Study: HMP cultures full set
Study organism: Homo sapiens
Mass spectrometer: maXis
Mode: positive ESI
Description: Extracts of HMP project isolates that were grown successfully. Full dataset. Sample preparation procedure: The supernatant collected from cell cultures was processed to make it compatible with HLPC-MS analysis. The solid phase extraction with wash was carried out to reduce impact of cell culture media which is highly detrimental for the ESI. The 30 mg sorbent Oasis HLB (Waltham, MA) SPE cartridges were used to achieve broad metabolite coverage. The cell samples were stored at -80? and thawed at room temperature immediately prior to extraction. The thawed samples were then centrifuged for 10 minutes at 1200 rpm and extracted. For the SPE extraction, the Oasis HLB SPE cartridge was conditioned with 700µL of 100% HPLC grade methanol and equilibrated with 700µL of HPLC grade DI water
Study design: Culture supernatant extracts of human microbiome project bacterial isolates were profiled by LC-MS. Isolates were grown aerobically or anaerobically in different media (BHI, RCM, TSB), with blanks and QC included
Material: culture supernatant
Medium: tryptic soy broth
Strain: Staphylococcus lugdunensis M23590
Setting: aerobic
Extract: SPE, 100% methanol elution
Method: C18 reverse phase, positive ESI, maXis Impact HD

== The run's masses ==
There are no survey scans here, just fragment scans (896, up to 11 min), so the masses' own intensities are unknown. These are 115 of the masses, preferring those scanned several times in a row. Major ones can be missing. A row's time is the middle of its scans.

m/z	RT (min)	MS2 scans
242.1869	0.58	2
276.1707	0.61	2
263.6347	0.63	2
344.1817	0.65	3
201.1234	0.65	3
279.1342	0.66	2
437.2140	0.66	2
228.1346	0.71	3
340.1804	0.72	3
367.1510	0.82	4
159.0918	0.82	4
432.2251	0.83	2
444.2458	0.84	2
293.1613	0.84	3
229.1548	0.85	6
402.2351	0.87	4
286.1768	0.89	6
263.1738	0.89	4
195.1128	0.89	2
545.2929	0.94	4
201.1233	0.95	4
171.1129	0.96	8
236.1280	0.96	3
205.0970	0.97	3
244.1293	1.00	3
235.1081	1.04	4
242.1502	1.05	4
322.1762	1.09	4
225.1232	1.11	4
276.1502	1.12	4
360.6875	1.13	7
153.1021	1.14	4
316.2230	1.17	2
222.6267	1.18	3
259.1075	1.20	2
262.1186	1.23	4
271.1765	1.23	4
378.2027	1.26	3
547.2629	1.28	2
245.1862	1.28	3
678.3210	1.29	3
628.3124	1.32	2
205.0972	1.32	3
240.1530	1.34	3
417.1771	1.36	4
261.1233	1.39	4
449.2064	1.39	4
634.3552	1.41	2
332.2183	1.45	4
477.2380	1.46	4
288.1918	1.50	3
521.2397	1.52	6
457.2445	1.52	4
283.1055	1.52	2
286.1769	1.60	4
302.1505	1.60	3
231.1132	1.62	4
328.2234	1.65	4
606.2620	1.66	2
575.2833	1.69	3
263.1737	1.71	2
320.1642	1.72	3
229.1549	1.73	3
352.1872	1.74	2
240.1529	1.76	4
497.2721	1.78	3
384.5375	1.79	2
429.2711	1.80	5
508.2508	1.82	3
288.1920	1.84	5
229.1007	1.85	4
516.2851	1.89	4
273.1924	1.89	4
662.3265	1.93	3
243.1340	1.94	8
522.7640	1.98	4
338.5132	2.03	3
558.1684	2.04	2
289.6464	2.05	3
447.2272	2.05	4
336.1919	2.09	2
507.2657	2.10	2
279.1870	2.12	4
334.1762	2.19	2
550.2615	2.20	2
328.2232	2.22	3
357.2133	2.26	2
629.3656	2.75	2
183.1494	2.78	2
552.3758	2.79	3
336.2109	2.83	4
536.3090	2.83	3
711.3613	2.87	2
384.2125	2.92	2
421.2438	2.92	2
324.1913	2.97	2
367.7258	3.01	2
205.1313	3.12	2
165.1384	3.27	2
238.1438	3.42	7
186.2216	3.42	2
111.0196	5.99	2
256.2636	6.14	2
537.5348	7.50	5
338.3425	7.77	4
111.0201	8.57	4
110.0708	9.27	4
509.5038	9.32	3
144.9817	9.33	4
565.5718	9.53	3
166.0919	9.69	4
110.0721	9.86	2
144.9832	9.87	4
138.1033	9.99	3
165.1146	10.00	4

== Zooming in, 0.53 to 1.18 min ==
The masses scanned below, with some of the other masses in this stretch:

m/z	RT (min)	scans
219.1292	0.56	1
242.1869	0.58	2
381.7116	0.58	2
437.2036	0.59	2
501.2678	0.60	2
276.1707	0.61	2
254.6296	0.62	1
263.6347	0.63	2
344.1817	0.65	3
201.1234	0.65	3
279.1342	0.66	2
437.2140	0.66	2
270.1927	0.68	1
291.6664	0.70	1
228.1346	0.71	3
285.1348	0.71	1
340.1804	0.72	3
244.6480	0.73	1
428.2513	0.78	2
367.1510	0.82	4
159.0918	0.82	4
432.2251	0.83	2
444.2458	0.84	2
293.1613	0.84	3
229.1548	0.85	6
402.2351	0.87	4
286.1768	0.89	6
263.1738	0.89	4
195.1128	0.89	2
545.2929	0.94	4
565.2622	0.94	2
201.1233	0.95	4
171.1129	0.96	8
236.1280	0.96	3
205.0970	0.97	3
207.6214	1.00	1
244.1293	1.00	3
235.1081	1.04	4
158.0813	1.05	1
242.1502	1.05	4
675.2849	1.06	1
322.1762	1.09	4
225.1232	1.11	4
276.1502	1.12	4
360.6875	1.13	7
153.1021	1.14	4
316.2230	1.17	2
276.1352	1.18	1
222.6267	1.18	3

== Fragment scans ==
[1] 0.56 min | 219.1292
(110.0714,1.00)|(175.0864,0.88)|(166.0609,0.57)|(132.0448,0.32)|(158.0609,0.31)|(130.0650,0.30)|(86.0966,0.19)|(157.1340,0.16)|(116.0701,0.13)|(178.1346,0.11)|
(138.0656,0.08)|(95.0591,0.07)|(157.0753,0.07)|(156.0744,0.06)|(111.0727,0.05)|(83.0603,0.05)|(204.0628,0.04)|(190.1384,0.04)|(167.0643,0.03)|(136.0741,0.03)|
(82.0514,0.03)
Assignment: Low-mass fragments fit 157.1340 C8H17N2O+, 86.0966 C5H12N+. No confident formula. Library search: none.

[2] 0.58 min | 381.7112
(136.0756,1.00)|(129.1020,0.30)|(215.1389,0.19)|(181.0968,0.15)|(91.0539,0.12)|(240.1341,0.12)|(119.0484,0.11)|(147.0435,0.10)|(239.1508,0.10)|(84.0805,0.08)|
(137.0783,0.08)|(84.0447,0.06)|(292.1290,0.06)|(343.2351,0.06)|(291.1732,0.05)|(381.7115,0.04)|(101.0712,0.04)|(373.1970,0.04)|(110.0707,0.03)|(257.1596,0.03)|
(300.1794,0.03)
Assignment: Low-mass fragments fit 91.0539 C7H7+, 84.0805 C5H10N+, 84.0447 C4H6NO+. No confident formula. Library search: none.

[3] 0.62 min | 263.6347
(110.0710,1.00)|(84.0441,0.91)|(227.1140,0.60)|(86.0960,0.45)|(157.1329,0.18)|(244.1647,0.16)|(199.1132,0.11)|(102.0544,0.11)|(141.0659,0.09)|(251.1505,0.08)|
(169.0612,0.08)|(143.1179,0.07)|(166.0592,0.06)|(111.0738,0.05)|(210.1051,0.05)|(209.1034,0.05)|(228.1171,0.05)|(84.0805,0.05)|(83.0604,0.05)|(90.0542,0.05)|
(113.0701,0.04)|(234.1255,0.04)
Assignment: No confident formula. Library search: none.

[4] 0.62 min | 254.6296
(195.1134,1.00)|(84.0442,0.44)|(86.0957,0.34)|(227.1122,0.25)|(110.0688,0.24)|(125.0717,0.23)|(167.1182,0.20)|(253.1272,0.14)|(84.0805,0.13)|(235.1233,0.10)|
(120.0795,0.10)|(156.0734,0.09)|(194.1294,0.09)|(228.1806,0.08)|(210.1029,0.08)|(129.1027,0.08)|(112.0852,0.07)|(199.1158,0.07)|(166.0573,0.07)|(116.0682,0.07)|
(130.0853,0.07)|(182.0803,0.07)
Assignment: No confident formula. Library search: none.

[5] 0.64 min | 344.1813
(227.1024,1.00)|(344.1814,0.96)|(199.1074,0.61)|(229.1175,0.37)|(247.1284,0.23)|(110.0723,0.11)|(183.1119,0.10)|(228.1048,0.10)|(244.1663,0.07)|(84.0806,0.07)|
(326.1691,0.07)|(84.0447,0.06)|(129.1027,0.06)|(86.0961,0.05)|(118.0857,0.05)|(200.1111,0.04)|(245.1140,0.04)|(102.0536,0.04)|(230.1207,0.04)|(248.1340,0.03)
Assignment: [M+H]+ of C15H25N3O6; a weak lead is Pro-Glu-Val, CC(C)C(NC(=O)C(CCC(=O)O)NC(=O)C1CCCN1)C(=O)O or something close to it.
Peak assignments: 84.0447 C4H6NO+; 84.0806 C5H10N+; 86.0961 C5H12N+; 102.0536 C4H8NO2+; 118.0857 C5H12NO2+; 129.1027 C6H13N2O+; 183.1119 C9H15N2O2+; 199.1074 C9H15N2O3+; 227.1024 C10H15N2O4+; 229.1175 C10H17N2O4+; 245.1140 C10H17N2O5+ (loss of C5H9NO); 247.1284 C10H19N2O5+ (loss of C5H7NO); 326.1691 C15H24N3O5+ (loss of H2O); 344.1814 C15H26N3O6+ precursor

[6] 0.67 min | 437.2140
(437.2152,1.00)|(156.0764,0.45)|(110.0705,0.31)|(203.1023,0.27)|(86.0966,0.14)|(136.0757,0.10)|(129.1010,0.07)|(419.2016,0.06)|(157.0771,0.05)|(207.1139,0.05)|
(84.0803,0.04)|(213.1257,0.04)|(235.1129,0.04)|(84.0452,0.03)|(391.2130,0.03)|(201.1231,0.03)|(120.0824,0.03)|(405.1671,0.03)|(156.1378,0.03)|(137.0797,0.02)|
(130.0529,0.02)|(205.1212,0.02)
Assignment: C19H29N6O6+; most likely C19H30N6O7 as [M+H-H2O]+. No structure assigned. A better scan would help confirm this.
Peak assignments: 84.0452 C4H6NO+; 84.0803 C5H10N+; 86.0966 C5H12N+; 110.0705 C5H8N3+; 129.1010 C6H13N2O+; 136.0757 C8H10NO+; 156.0764 C6H10N3O2+; 156.1378 C9H18NO+; 201.1231 C9H17N2O3+; 205.1212 C13H17O2+; 213.1257 C15H17O+; 419.2016 C19H27N6O5+ (loss of H2O); 437.2152 C19H29N6O6+ precursor
Candidates for C19H30N6O7 [M+H-H2O]+, with the chance of each: CCC(C)C(NC(=O)CNC(=O)C(N)CCC(=O)O)C(=O)NC(Cc1cnc[nH]1)C(=O)O (in silico) (11%); none of these (89%)

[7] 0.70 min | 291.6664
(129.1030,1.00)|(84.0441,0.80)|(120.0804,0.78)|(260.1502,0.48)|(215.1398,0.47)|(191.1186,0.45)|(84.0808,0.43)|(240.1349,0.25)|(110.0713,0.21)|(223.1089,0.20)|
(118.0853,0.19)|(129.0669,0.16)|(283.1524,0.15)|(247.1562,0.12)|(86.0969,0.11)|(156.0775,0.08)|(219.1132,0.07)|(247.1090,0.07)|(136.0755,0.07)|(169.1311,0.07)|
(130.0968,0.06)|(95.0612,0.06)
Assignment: Low-mass fragments fit 86.0969 C5H12N+, 84.0808 C5H10N+, 84.0441 C4H6NO+. No confident formula. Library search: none.

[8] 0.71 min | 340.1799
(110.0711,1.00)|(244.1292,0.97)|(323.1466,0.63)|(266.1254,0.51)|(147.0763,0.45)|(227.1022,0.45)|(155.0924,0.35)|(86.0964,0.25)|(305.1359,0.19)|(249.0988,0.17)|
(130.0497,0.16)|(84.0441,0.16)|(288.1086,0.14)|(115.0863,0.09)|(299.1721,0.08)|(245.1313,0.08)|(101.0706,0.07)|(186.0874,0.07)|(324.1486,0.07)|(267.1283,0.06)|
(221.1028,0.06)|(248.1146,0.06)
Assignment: Low-mass fragments fit 130.0497 C5H8NO3+, 115.0863 C5H11N2O+, 101.0706 C4H9N2O+, 86.0964 C5H12N+, 84.0441 C4H6NO+. No confident formula. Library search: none.

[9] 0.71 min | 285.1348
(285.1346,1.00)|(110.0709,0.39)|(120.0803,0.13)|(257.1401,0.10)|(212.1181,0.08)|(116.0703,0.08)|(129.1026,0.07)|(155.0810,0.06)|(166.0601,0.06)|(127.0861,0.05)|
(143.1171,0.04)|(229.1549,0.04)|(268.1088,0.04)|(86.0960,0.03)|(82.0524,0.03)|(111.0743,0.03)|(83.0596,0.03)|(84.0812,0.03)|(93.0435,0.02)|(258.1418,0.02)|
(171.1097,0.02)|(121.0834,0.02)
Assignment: [M+H]+ of C15H16N4O2; a weak lead is CYCLO(-HIS-PHE), O=C1NC(Cc2cnc[nH]2)C(=O)NC1Cc1ccccc1 or something close to it. Class: Carboxylic acids and derivatives.
Peak assignments: 83.0596 C4H7N2+; 84.0812 C5H10N+; 86.0960 C5H12N+; 93.0435 C5H5N2+; 110.0709 C5H8N3+; 116.0703 C5H10NO2+; 120.0803 C8H10N+; 127.0861 C6H11N2O+; 155.0810 C7H11N2O2+; 166.0601 C7H8N3O2+; 212.1181 C13H14N3+ (loss of C2H3NO2); 257.1401 C14H17N4O+ (loss of CO); 268.1088 C15H14N3O2+ (loss of NH3); 285.1346 C15H17N4O2+ precursor

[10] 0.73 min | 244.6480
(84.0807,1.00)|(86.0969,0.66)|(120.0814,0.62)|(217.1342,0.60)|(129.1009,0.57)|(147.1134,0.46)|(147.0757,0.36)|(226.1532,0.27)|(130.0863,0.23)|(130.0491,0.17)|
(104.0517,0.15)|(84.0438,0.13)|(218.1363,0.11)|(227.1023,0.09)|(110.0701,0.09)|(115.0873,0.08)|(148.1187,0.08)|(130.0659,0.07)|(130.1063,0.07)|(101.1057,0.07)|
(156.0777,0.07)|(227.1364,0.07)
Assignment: No confident formula. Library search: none.

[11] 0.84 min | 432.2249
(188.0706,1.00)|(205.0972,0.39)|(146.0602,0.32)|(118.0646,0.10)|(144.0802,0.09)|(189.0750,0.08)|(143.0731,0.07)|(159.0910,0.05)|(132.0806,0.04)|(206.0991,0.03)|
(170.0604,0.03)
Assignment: [M+H]+ of C21H29N5O5; a weak lead is CC(C)CC(NC(=O)C(N)CC(N)=O)C(=O)NC(Cc1c[nH]c2ccccc12)C(=O)O or something close to it.
Peak assignments: 118.0646 C8H8N+; 132.0806 C9H10N+; 144.0802 C10H10N+; 146.0602 C9H8NO+; 159.0910 C10H11N2+; 188.0706 C11H10NO2+; 205.0972 C11H13N2O2+
Candidates for C21H29N5O5 [M+H]+, with the chance of each: CC(C)CC(NC(=O)C(N)CC(N)=O)C(=O)NC(Cc1c[nH]c2ccccc12)C(=O)O (23%); CCC(C)C(NC(=O)C(N)CC(N)=O)C(=O)NC(Cc1c[nH]c2ccccc12)C(=O)O (7%); none of these (70%)

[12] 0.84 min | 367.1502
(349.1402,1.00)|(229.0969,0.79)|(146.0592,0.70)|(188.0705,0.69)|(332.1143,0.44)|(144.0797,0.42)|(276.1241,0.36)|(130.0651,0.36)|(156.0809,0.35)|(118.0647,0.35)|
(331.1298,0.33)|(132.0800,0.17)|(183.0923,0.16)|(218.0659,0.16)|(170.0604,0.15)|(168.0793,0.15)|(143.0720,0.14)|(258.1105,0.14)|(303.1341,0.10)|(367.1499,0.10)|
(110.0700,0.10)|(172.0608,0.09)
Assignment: Tentatively 1-beta-D-Glucopyranosyl-L-tryptophan, NC(Cc1cn(C2OC(CO)C(O)C(O)C2O)c2ccccc12)C(=O)O (C17H22N2O7, [M+H]+).
Peak assignments: 118.0647 C8H8N+; 130.0651 C9H8N+; 132.0800 C9H10N+; 143.0720 C10H9N+•; 144.0797 C10H10N+; 146.0592 C9H8NO+; 156.0809 C11H10N+; 168.0793 C12H10N+; 170.0604 C11H8NO+; 172.0608 C7H10NO4+; 183.0923 C12H11N2+; 188.0705 C11H10NO2+; 218.0659 C8H12NO6+; 229.0969 C13H13N2O2+; 258.1105 C15H16NO3+; 276.1241 C15H18NO4+ (loss of C2H5NO3); 303.1341 C16H19N2O4+ (loss of CH2O2 + H2O); 331.1298 C17H19N2O5+ (loss of 2 H2O); 332.1143 C17H18NO6+ (loss of H2O + NH3); 349.1402 C17H21N2O6+ (loss of H2O); 367.1499 C17H23N2O7+ precursor
Candidates for C17H22N2O7 [M+H]+, with the chance of each: 1-beta-D-Glucopyranosyl-L-tryptophan, NC(Cc1cn(C2OC(CO)C(O)C(O)C2O)c2ccccc12)C(=O)O (69%); Tryptophan 2-C-mannoside, NC(Cc1c(C2OC(CO)C(O)C(O)C2O)[nH]c2ccccc12)C(=O)O (9%); none of these (22%)

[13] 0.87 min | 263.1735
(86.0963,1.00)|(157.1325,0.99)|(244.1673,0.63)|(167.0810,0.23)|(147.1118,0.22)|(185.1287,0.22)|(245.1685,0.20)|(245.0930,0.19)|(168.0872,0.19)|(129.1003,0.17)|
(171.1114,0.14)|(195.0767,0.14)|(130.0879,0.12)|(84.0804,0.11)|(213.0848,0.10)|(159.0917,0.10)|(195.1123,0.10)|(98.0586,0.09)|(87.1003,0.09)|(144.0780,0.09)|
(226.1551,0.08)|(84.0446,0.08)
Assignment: Low-mass fragments fit 147.1118 C6H15N2O2+, 86.0963 C5H12N+, 84.0804 C5H10N+, 84.0446 C4H6NO+. No confident formula. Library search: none.

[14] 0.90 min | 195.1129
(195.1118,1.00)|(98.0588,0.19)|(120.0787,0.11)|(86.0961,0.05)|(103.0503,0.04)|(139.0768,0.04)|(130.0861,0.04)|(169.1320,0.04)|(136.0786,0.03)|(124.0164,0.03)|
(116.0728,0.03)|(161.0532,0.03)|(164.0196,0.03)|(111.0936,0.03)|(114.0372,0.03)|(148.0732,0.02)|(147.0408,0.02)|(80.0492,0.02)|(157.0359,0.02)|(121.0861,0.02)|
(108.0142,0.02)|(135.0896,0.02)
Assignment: Best ion formula, uncertain: C10H15N2O2+.

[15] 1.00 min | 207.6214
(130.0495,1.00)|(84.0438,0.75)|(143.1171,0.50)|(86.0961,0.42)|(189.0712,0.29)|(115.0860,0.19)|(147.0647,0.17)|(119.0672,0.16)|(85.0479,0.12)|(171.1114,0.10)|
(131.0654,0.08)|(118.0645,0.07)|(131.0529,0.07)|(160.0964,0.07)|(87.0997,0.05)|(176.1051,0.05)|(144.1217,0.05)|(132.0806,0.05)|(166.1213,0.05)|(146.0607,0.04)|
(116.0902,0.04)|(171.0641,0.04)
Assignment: No confident formula. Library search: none.

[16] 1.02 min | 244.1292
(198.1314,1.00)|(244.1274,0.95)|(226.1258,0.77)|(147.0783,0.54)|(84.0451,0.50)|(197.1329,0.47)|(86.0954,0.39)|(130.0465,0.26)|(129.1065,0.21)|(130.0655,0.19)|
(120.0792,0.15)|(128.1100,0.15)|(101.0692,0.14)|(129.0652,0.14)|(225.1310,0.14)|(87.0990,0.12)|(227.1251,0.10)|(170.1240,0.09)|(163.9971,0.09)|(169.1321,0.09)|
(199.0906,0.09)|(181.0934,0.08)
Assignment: Best ion formula, uncertain: C10H18N3O4+. May be an in-source fragment. Some main peaks are unassigned, so the spectrum may be mixed.

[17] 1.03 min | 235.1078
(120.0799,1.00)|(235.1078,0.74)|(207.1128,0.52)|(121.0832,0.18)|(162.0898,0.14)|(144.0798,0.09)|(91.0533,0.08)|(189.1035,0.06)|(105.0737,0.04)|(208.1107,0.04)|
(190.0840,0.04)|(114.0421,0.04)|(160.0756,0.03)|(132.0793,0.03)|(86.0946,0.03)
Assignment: [M+H]+ of C12H14N2O3; a weak lead is CYCLO(-PHE-SER), O=C1NC(Cc2ccccc2)C(=O)NC1CO or something close to it.
Peak assignments: 91.0533 C7H7+; 120.0799 C8H10N+; 144.0798 C10H10N+ (loss of C2H5NO3); 162.0898 C10H12NO+ (loss of C2H3NO2); 207.1128 C11H15N2O2+ (loss of CO); 235.1078 C12H15N2O3+ precursor

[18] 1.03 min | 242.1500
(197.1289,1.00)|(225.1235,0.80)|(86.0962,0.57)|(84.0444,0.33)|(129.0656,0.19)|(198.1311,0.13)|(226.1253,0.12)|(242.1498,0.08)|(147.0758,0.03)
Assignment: [M+H]+ of C11H19N3O3; a weak lead is CC(C)CC1NC(=O)C(CCC(N)=O)NC1=O or something close to it. Class: Carboxylic acids and derivatives.
Peak assignments: 84.0444 C4H6NO+; 86.0962 C5H12N+; 129.0656 C5H9N2O2+; 197.1289 C10H17N2O2+ (loss of CH3NO); 225.1235 C11H17N2O3+ (loss of NH3); 242.1498 C11H20N3O3+ precursor

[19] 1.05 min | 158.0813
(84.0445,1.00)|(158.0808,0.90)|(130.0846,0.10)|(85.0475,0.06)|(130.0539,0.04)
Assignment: C7H12NO3+; most likely C7H11NO3 as [M+H]+. No structure assigned.
Peak assignments: 84.0445 C4H6NO+ (loss of C3H6O2); 130.0846 C6H12NO2+ (loss of CO); 158.0808 C7H12NO3+ precursor
Candidates for C7H11NO3 [M+H]+, with the chance of each: ethyl (2R)-5-hydroxy-3,4-dihydro-2H-pyrrole-2-carboxylate, CCOC(=O)C1CCC(=O)N1 (13%); none of these (87%)

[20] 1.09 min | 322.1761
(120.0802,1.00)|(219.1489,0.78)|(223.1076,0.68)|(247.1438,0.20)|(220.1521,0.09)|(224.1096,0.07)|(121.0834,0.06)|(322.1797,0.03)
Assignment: [M+H]+ of C16H23N3O4; probably Val-Phe-Gly, CC(C)C(N)C(=O)NC(Cc1ccccc1)C(=O)NCC(=O)O or a near isomer. Class: Polypeptides.
Peak assignments: 120.0802 C8H10N+; 219.1489 C13H19N2O+; 223.1076 C11H15N2O3+ (loss of C5H9NO); 247.1438 C14H19N2O2+ (loss of C2H5NO2)

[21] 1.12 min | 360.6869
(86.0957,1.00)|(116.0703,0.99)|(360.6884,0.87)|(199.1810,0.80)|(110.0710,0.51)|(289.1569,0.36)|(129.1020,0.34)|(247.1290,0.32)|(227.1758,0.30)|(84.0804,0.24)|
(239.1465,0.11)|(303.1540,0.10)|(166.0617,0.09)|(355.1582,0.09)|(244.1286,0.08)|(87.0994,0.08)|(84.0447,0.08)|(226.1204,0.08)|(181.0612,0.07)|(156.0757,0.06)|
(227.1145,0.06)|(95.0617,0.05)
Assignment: Low-mass fragments fit 116.0703 C5H10NO2+, 86.0957 C5H12N+, 84.0804 C5H10N+, 84.0447 C4H6NO+. No confident formula. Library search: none.

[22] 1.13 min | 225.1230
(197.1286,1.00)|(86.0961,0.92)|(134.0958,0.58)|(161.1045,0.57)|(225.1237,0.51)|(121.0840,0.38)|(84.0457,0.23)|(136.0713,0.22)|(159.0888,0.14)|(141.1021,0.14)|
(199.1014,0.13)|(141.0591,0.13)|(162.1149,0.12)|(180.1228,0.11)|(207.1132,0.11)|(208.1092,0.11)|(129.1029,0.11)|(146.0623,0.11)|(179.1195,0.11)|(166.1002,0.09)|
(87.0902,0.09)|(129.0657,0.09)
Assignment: Elutes with scan 18, and together they fit one molecule, C11H19N3O3, as [M+H]+ there and [M+H-NH3]+ here. That would make the ion C11H17N2O3+.
Peak assignments: 86.0961 C5H12N+; 87.0902 C4H11N2+; 129.0657 C5H9N2O2+ (loss of C6H8O); 129.1029 C6H13N2O+ (loss of C5H4O2); 134.0958 C9H12N+ (loss of C2H5NO3); 141.1021 C7H13N2O+ (loss of C4H4O2); 162.1149 C10H14N2+•; 197.1286 C10H17N2O2+ (loss of CO); 207.1132 C11H15N2O2+ (loss of H2O); 225.1237 C11H17N2O3+ precursor
Candidates, with the chance of each: Pyroglutamylleucine, CC(C)CC(NC(=O)C1CCC(=O)N1)C(=O)O as [M+H-H2O]+ (13%); CN(CC(C)(C)O)C(=O)c1ncccc1O as [M+H]+ (4%); none of these (83%)

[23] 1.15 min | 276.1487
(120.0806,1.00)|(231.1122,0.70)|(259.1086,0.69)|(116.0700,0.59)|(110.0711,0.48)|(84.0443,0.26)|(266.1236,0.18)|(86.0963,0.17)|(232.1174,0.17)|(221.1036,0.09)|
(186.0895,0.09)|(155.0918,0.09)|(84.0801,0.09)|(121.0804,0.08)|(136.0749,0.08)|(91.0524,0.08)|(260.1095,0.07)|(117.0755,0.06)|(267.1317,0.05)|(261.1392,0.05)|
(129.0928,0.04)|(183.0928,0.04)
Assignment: Low-mass fragments fit 120.0806 C8H10N+, 116.0700 C5H10NO2+, 86.0963 C5H12N+, 84.0801 C5H10N+, 84.0443 C4H6NO+. No confident formula. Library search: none.

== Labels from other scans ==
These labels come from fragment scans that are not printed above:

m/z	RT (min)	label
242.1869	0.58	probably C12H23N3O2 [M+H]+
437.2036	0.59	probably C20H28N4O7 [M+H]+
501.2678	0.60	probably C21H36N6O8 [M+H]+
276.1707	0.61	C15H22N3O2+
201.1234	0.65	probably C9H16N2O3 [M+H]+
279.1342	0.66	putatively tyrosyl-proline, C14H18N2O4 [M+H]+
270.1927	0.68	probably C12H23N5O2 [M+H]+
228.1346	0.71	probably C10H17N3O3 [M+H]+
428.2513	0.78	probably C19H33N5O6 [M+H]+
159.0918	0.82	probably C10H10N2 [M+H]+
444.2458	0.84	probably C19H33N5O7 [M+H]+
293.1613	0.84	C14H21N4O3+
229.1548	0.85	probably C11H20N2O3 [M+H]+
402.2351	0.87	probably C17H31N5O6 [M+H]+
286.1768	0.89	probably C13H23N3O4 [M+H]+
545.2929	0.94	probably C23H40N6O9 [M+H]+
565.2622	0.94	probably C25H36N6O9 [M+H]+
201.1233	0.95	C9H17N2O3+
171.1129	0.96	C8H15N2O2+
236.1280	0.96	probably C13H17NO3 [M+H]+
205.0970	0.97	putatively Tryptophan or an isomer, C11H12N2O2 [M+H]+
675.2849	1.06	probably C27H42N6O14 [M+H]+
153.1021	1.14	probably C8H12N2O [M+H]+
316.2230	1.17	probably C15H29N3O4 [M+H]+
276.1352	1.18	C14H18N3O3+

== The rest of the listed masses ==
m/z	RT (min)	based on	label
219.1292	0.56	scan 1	unassigned
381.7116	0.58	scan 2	unassigned
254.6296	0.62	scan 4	unassigned
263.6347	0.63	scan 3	unassigned
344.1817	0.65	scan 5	tentatively Pro-Glu-Val or an isomer, C15H25N3O6 [M+H]+
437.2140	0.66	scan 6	probably C19H30N6O7 [M+H-H2O]+
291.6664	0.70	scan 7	unassigned
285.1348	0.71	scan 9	tentatively CYCLO(-HIS-PHE) or an isomer, C15H16N4O2 [M+H]+
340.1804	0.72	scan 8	unassigned
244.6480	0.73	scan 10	unassigned
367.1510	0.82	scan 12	tentatively 1-beta-D-Glucopyranosyl-L-tryptophan, C17H22N2O7 [M+H]+
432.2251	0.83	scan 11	tentatively CC(C)CC(NC(=O)C(N)CC(N)=O)C(=O)NC(Cc1c[nH]c2ccccc12)C(=O)O or an isomer, C21H29N5O5 [M+H]+
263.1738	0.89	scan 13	unassigned
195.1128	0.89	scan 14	tentatively C10H15N2O2+
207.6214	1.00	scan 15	unassigned
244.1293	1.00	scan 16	tentatively C10H18N3O4+ (the spectrum may be mixed)
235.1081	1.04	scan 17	tentatively CYCLO(-PHE-SER) or an isomer, C12H14N2O3 [M+H]+
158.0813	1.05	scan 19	probably C7H11NO3 [M+H]+
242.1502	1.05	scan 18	tentatively CC(C)CC1NC(=O)C(CCC(N)=O)NC1=O or an isomer, C11H19N3O3 [M+H]+
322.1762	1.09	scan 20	likely Val-Phe-Gly or an isomer, C16H23N3O4 [M+H]+
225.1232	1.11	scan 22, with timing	probably [M+H-NH3]+ of the molecule that gives 242.1502 (tentatively CC(C)CC1NC(=O)C(CCC(N)=O)NC1=O or an isomer)
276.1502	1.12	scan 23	unassigned
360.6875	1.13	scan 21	unassigned
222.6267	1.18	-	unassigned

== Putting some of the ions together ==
- At 1.05 min, 2 masses probably come from one molecule, tentatively CC(C)CC1NC(=O)C(CCC(N)=O)NC1=O or an isomer (C11H19N3O3): 242.1502 [M+H]+ and 225.1232 [M+H-NH3]+.